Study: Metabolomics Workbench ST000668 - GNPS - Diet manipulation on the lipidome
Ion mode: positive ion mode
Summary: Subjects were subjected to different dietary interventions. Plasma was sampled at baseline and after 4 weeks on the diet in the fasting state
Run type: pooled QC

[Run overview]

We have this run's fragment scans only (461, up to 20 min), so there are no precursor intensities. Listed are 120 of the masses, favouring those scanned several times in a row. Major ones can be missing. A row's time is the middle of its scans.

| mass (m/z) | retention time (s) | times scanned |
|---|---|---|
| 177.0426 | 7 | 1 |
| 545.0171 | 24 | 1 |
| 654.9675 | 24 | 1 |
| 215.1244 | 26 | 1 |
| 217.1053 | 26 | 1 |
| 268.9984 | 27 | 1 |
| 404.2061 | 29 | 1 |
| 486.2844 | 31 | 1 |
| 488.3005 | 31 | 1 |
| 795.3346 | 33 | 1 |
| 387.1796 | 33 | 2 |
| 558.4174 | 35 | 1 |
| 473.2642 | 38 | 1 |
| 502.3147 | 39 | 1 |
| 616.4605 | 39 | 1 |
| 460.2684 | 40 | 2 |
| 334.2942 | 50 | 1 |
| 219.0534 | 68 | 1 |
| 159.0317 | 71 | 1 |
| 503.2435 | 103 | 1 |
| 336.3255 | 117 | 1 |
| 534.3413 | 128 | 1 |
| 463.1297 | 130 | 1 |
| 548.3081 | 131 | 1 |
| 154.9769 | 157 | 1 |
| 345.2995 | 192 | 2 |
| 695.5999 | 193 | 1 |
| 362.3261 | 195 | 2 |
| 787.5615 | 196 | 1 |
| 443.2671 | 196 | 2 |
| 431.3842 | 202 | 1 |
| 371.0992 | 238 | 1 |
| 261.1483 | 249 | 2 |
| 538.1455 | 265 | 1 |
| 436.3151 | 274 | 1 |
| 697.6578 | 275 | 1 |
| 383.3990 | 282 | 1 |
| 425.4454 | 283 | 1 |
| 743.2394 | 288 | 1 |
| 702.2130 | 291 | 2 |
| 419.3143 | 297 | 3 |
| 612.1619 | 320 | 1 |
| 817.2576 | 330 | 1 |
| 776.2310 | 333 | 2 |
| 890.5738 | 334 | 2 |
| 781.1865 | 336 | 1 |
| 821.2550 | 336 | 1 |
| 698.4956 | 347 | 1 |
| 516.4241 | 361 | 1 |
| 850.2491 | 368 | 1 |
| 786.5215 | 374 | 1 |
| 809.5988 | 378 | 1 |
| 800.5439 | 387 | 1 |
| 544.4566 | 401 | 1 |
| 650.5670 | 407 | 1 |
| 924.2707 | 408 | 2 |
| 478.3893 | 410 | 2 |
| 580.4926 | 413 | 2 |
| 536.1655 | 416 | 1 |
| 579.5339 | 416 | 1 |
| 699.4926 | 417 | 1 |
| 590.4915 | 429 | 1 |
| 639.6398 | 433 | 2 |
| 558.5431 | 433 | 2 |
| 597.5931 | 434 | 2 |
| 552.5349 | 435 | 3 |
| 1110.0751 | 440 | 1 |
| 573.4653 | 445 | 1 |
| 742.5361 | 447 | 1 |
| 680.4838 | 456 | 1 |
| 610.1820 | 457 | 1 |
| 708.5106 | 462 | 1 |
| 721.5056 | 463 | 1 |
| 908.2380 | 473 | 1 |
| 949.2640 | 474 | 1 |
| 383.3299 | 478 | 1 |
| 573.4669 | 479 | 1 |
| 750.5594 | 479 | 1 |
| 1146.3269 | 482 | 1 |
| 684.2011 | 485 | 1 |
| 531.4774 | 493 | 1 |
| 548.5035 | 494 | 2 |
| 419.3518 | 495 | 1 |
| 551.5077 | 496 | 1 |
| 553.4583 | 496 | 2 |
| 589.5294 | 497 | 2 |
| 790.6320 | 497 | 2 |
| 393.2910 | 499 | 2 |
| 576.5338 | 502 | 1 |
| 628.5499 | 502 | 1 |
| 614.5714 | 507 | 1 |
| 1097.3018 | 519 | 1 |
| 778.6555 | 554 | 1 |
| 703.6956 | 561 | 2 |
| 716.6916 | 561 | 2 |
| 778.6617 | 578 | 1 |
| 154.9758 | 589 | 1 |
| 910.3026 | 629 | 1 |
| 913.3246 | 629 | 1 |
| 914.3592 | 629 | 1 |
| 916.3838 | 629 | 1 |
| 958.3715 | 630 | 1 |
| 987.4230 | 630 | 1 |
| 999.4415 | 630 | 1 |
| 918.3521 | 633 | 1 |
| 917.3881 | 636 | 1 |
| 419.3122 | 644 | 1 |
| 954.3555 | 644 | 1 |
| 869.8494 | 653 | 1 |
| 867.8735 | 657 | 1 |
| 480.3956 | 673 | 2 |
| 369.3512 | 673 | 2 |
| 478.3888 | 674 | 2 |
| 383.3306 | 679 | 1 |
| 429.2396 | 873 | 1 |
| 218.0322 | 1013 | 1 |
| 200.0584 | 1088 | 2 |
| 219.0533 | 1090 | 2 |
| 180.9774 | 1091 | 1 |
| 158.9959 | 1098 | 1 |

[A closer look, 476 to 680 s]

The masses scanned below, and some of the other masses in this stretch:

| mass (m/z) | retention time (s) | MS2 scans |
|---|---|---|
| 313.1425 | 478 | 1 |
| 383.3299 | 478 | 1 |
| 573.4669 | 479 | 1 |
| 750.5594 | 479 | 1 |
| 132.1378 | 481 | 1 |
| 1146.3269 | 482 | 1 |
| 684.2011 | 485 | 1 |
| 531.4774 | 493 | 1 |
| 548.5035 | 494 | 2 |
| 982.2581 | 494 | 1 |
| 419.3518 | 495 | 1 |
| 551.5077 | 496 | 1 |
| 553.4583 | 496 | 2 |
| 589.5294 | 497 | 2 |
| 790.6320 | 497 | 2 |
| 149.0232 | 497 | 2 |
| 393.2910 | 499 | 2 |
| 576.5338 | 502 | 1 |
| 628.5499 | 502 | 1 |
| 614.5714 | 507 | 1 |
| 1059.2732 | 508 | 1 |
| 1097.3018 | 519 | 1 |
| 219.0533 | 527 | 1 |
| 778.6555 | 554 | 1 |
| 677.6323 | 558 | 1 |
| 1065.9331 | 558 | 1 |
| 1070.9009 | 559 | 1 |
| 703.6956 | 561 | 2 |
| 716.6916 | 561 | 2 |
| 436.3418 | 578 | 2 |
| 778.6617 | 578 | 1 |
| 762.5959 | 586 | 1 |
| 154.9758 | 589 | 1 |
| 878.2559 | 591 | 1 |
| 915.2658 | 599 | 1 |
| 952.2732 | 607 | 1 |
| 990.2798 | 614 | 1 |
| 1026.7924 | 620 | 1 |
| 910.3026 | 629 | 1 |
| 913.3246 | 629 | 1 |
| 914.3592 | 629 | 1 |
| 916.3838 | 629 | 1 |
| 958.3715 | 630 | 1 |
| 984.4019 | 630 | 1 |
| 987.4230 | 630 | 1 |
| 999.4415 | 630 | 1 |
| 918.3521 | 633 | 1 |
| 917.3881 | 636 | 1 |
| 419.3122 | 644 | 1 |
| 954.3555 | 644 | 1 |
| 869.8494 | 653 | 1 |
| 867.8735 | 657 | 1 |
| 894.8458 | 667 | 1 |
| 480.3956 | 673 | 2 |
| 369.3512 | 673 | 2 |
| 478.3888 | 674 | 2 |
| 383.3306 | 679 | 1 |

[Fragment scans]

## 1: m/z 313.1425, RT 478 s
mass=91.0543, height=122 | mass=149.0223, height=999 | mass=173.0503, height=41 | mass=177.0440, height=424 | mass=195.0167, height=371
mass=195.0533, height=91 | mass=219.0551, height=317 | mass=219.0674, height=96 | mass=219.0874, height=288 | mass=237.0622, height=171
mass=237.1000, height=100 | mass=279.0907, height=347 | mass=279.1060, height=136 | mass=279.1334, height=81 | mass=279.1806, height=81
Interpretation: Likely Benzyl butyl phthalate, CCCCOC(=O)c1ccccc1C(=O)OCc1ccccc1 or a close isomer (C19H20O4, [M+H]+). Some main peaks are unassigned, so the spectrum may be mixed.

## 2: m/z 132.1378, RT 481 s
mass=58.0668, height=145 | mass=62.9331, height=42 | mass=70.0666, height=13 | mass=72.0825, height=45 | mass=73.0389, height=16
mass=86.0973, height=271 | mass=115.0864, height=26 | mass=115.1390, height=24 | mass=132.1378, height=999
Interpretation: Ion formula C7H18NO+; adduct and structure open. This scan alone may not settle the call. Confidence 0.97.
Assigned peaks: 86.0973 C5H12N+ (C2H6O lost); 132.1378 precursor

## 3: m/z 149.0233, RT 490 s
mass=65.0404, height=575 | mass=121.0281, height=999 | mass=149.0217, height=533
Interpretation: Ion formula C8H5O3+; adduct and structure open. Possibly formed in the source. Confidence 1.00.
Assigned peaks: 121.0281 C7H5O2+ (CO lost); 149.0217 precursor

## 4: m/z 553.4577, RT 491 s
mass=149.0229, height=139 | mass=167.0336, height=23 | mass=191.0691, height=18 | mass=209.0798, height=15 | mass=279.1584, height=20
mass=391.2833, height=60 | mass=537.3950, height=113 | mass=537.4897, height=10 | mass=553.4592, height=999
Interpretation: Ion formula C35H62NaO3+; adduct and structure open. Another ion of the same compound would help confirm this.

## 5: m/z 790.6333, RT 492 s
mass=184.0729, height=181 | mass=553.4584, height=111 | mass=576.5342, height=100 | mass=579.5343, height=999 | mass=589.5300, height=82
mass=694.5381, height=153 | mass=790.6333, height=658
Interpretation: Ion formula probably C51H84NO5+. Confidence 0.66.
Assigned peaks: 553.4584 C37H61O3+; 576.5342 C37H70NO3+; 579.5343 C37H71O4+; 589.5300 C42H69O+; 694.5381 C44H72NO5+ (C7H12 lost); 790.6333 precursor

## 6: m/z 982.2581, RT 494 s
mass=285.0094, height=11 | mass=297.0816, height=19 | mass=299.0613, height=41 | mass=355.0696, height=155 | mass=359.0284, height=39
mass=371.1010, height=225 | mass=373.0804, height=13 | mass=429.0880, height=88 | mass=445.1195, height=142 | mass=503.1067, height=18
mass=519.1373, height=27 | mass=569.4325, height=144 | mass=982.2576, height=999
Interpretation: Likely siloxane background ion. Confidence 0.95.

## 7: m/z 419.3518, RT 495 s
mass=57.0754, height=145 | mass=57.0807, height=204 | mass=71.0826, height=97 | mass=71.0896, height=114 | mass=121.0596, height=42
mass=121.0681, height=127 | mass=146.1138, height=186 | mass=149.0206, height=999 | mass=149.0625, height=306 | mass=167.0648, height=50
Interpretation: Ion C27H47O3+, likely [M+H]+ of C27H46O3; structure open. Some main peaks are unassigned, so the spectrum may be mixed.

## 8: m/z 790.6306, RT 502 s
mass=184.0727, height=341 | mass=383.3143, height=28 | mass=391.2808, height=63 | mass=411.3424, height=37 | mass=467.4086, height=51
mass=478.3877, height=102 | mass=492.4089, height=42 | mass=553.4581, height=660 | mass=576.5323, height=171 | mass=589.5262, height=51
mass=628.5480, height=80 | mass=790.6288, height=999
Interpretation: PC 36:0, C44H88NO8P, [M+H]+; phosphatidylcholine by its class-specific fragments. Only the total of carbons and double bonds is known.
Assigned peaks: 184.0727 C5H15NO4P+; 383.3143 C23H43O4+; 391.2808 C24H39O4+; 467.4086 C29H55O4+; 553.4581 C30H66O6P+; 576.5323 C37H70NO3+; 790.6288 precursor

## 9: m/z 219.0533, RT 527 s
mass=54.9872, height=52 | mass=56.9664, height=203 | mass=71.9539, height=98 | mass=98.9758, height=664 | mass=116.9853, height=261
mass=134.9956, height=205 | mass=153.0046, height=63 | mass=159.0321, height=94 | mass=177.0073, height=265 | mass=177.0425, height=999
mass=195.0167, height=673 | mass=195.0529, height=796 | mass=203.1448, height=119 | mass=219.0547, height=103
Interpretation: Neutral losses: C2H2O to 177.0425, C3H6 to 177.0073.

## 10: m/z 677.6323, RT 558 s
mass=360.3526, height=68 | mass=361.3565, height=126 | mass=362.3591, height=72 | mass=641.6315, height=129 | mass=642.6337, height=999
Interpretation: Likely inorganic or metal-containing ion. Confidence 0.80.

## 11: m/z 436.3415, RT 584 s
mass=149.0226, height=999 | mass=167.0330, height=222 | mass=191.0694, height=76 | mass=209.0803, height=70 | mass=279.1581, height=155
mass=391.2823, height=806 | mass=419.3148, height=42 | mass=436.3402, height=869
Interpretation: Ion C26H46NO4+, likely [M+NH4]+ of C26H42O4; structure open. Confidence 0.94. Likely class: Benzene and substituted derivatives.
Assigned peaks: 149.0226 C8H5O3+; 167.0330 C8H7O4+; 191.0694 C11H11O3+; 209.0803 C11H13O4+; 279.1581 C16H23O4+; 391.2823 C24H39O4+ (C2H7N lost); 419.3148 C26H43O4+ (NH3 lost); 436.3402 precursor

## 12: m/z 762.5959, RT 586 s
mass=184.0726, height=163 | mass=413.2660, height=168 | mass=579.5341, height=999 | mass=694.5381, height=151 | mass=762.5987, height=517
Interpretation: Likely the lipid PC 34:0 (C42H84NO8P, [M+H]+). This scan alone may not settle the call. Confidence 0.72.
Assigned peaks: 184.0726 C5H15NO4P+; 579.5341 C37H71O4+; 694.5381 C37H77NO8P+ (C5H8 lost); 762.5987 precursor

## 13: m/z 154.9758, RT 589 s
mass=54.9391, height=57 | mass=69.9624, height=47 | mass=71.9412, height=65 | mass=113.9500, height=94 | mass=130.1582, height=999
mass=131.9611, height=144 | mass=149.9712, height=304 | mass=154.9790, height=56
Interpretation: Likely inorganic or metal-containing ion. This scan alone may not settle the call. Confidence 0.58.

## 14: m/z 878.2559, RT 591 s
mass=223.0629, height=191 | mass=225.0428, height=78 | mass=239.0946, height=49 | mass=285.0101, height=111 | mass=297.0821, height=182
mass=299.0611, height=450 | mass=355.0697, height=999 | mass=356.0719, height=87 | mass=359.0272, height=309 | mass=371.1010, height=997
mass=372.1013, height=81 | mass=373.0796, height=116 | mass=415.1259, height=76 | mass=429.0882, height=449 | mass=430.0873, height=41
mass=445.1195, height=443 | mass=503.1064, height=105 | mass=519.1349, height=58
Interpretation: Likely siloxane background ion. Confidence 0.95.

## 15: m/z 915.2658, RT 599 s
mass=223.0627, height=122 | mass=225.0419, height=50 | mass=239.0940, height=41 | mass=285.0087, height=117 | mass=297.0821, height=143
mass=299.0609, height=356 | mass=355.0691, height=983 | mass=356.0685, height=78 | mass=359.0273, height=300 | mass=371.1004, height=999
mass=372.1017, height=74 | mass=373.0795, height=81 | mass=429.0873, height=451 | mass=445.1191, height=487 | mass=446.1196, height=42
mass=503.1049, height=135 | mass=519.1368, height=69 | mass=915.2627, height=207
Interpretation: Likely siloxane background ion. Confidence 0.95.

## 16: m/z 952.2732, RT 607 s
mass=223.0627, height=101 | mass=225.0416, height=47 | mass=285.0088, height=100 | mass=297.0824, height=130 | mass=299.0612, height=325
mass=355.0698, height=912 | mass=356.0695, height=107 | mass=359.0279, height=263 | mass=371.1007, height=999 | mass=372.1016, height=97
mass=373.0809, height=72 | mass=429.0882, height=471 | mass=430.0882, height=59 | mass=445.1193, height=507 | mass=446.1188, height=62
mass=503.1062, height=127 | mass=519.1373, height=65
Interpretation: Likely siloxane background ion. Confidence 0.95.

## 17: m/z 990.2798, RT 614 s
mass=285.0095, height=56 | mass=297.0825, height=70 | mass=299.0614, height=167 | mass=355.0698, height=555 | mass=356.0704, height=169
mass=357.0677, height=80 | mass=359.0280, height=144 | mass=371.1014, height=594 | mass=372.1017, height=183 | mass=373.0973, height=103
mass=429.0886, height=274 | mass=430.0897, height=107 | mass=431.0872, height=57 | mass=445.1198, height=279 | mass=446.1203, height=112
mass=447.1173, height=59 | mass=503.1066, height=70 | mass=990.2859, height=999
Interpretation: Likely siloxane background ion. Confidence 0.95.

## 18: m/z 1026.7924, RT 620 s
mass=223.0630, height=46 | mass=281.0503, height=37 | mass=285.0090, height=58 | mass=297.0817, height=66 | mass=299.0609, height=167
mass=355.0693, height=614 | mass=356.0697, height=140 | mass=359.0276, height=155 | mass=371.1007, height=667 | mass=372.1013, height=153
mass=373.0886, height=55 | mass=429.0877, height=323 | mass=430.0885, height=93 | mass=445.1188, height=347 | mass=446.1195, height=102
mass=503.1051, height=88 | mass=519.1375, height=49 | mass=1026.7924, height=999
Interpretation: Likely siloxane background ion. Confidence 0.95.

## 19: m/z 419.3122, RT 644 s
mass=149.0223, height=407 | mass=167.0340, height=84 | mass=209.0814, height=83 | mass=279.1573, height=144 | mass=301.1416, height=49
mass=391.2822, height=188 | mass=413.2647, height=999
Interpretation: Ion formula C26H43O4+; adduct and structure open. Some main peaks are unassigned, so the spectrum may be mixed.

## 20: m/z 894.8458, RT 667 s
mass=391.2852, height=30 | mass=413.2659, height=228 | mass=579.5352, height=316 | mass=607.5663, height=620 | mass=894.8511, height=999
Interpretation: triacylglycerol; TG 53:0; C56H108O6; [M+NH4]+.
Assigned peaks: 391.2852 C24H39O4+; 579.5352 C37H71O4+; 607.5663 C39H75O4+; 894.8511 precursor

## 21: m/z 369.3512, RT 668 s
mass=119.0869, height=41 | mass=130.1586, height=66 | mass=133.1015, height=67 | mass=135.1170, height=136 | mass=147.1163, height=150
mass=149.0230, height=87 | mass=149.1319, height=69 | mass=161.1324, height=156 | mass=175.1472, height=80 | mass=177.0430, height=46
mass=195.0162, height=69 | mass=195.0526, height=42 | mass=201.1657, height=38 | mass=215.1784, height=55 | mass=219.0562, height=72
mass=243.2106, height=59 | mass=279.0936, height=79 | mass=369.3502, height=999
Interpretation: Ion formula C27H45+; adduct and structure open. Confidence 0.98. Likely class: Steroids and steroid derivatives.
Assigned peaks: 133.1015 C10H13+; 135.1170 C10H15+; 147.1163 C11H15+; 149.1319 C11H17+; 161.1324 C12H17+; 175.1472 C13H19+; 215.1784 C16H23+; 243.2106 C18H27+; 369.3502 precursor

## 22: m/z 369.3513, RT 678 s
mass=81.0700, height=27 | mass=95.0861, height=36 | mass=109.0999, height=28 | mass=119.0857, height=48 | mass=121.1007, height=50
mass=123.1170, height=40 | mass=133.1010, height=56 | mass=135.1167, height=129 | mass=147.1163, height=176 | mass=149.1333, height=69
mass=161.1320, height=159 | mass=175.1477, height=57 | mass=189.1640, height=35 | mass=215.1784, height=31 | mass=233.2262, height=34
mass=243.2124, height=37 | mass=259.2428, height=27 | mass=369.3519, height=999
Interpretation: Ion formula C27H45+; adduct and structure open. Confidence 1.00. Likely class: Steroids and steroid derivatives.
Assigned peaks: 81.0700 C6H9+; 95.0861 C7H11+; 109.0999 C8H13+; 119.0857 C9H11+; 121.1007 C9H13+; 123.1170 C9H15+; 133.1010 C10H13+; 135.1167 C10H15+; 147.1163 C11H15+; 149.1333 C11H17+; 161.1320 C12H17+; 175.1477 C13H19+; 189.1640 C14H21+; 215.1784 C16H23+; 233.2262 C17H29+; 243.2124 C18H27+; 259.2428 C19H31+; 369.3519 precursor

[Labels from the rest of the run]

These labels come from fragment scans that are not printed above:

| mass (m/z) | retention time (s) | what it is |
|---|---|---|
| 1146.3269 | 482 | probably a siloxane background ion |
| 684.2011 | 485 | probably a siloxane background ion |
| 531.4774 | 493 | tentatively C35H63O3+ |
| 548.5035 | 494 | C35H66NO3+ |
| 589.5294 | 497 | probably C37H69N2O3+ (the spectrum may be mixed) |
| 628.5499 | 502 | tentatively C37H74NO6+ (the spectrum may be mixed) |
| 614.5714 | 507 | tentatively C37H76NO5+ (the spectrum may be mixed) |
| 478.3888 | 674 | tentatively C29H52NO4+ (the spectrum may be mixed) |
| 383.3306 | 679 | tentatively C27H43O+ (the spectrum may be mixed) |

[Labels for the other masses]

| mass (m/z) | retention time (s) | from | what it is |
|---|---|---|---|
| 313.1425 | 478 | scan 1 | likely Benzyl butyl phthalate or an isomer, C19H20O4 [M+H]+ (the spectrum may be mixed), usually a lab contaminant |
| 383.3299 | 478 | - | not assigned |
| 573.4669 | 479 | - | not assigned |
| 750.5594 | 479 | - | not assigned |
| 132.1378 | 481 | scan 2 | probably C7H18NO+ |
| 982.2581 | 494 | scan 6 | probably a siloxane background ion |
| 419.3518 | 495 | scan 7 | probably C27H46O3 [M+H]+ (the spectrum may be mixed) |
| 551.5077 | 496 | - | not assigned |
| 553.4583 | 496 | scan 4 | probably C35H62NaO3+ |
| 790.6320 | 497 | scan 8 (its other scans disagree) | PC 36:0, C44H88NO8P [M+H]+ |
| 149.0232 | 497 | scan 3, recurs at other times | C8H5O3+ (perhaps background, or a peak's tail) |
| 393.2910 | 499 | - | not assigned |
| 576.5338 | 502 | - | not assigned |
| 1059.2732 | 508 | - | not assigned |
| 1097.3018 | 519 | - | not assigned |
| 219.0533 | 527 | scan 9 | not assigned |
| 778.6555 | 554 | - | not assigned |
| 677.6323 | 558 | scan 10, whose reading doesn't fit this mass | not assigned |
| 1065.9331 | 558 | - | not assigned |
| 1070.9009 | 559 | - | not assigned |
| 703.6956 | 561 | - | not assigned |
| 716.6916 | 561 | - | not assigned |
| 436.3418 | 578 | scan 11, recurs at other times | probably C26H42O4 [M+NH4]+ (perhaps background, or a peak's tail) |
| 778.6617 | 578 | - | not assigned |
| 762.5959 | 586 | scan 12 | likely PC 34:0, C42H84NO8P [M+H]+ |
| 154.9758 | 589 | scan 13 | probably an inorganic or metal-containing ion |
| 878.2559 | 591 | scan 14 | probably a siloxane background ion |
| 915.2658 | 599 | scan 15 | probably a siloxane background ion |
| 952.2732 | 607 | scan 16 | probably a siloxane background ion |
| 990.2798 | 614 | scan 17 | probably a siloxane background ion |
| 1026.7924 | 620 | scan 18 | probably a siloxane background ion |
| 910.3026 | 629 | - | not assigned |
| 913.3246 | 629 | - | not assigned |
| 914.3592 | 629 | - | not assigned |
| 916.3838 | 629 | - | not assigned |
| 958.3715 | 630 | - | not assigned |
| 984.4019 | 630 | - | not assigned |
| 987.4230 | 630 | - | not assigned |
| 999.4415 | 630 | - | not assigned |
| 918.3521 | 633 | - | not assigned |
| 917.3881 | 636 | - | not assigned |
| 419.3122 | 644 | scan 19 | probably C26H43O4+ (the spectrum may be mixed) |
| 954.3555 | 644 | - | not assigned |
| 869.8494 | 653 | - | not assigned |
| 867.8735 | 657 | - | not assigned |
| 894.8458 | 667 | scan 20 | TG 53:0, C56H108O6 [M+NH4]+ |
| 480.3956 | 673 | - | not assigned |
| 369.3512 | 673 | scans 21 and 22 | C27H45+ |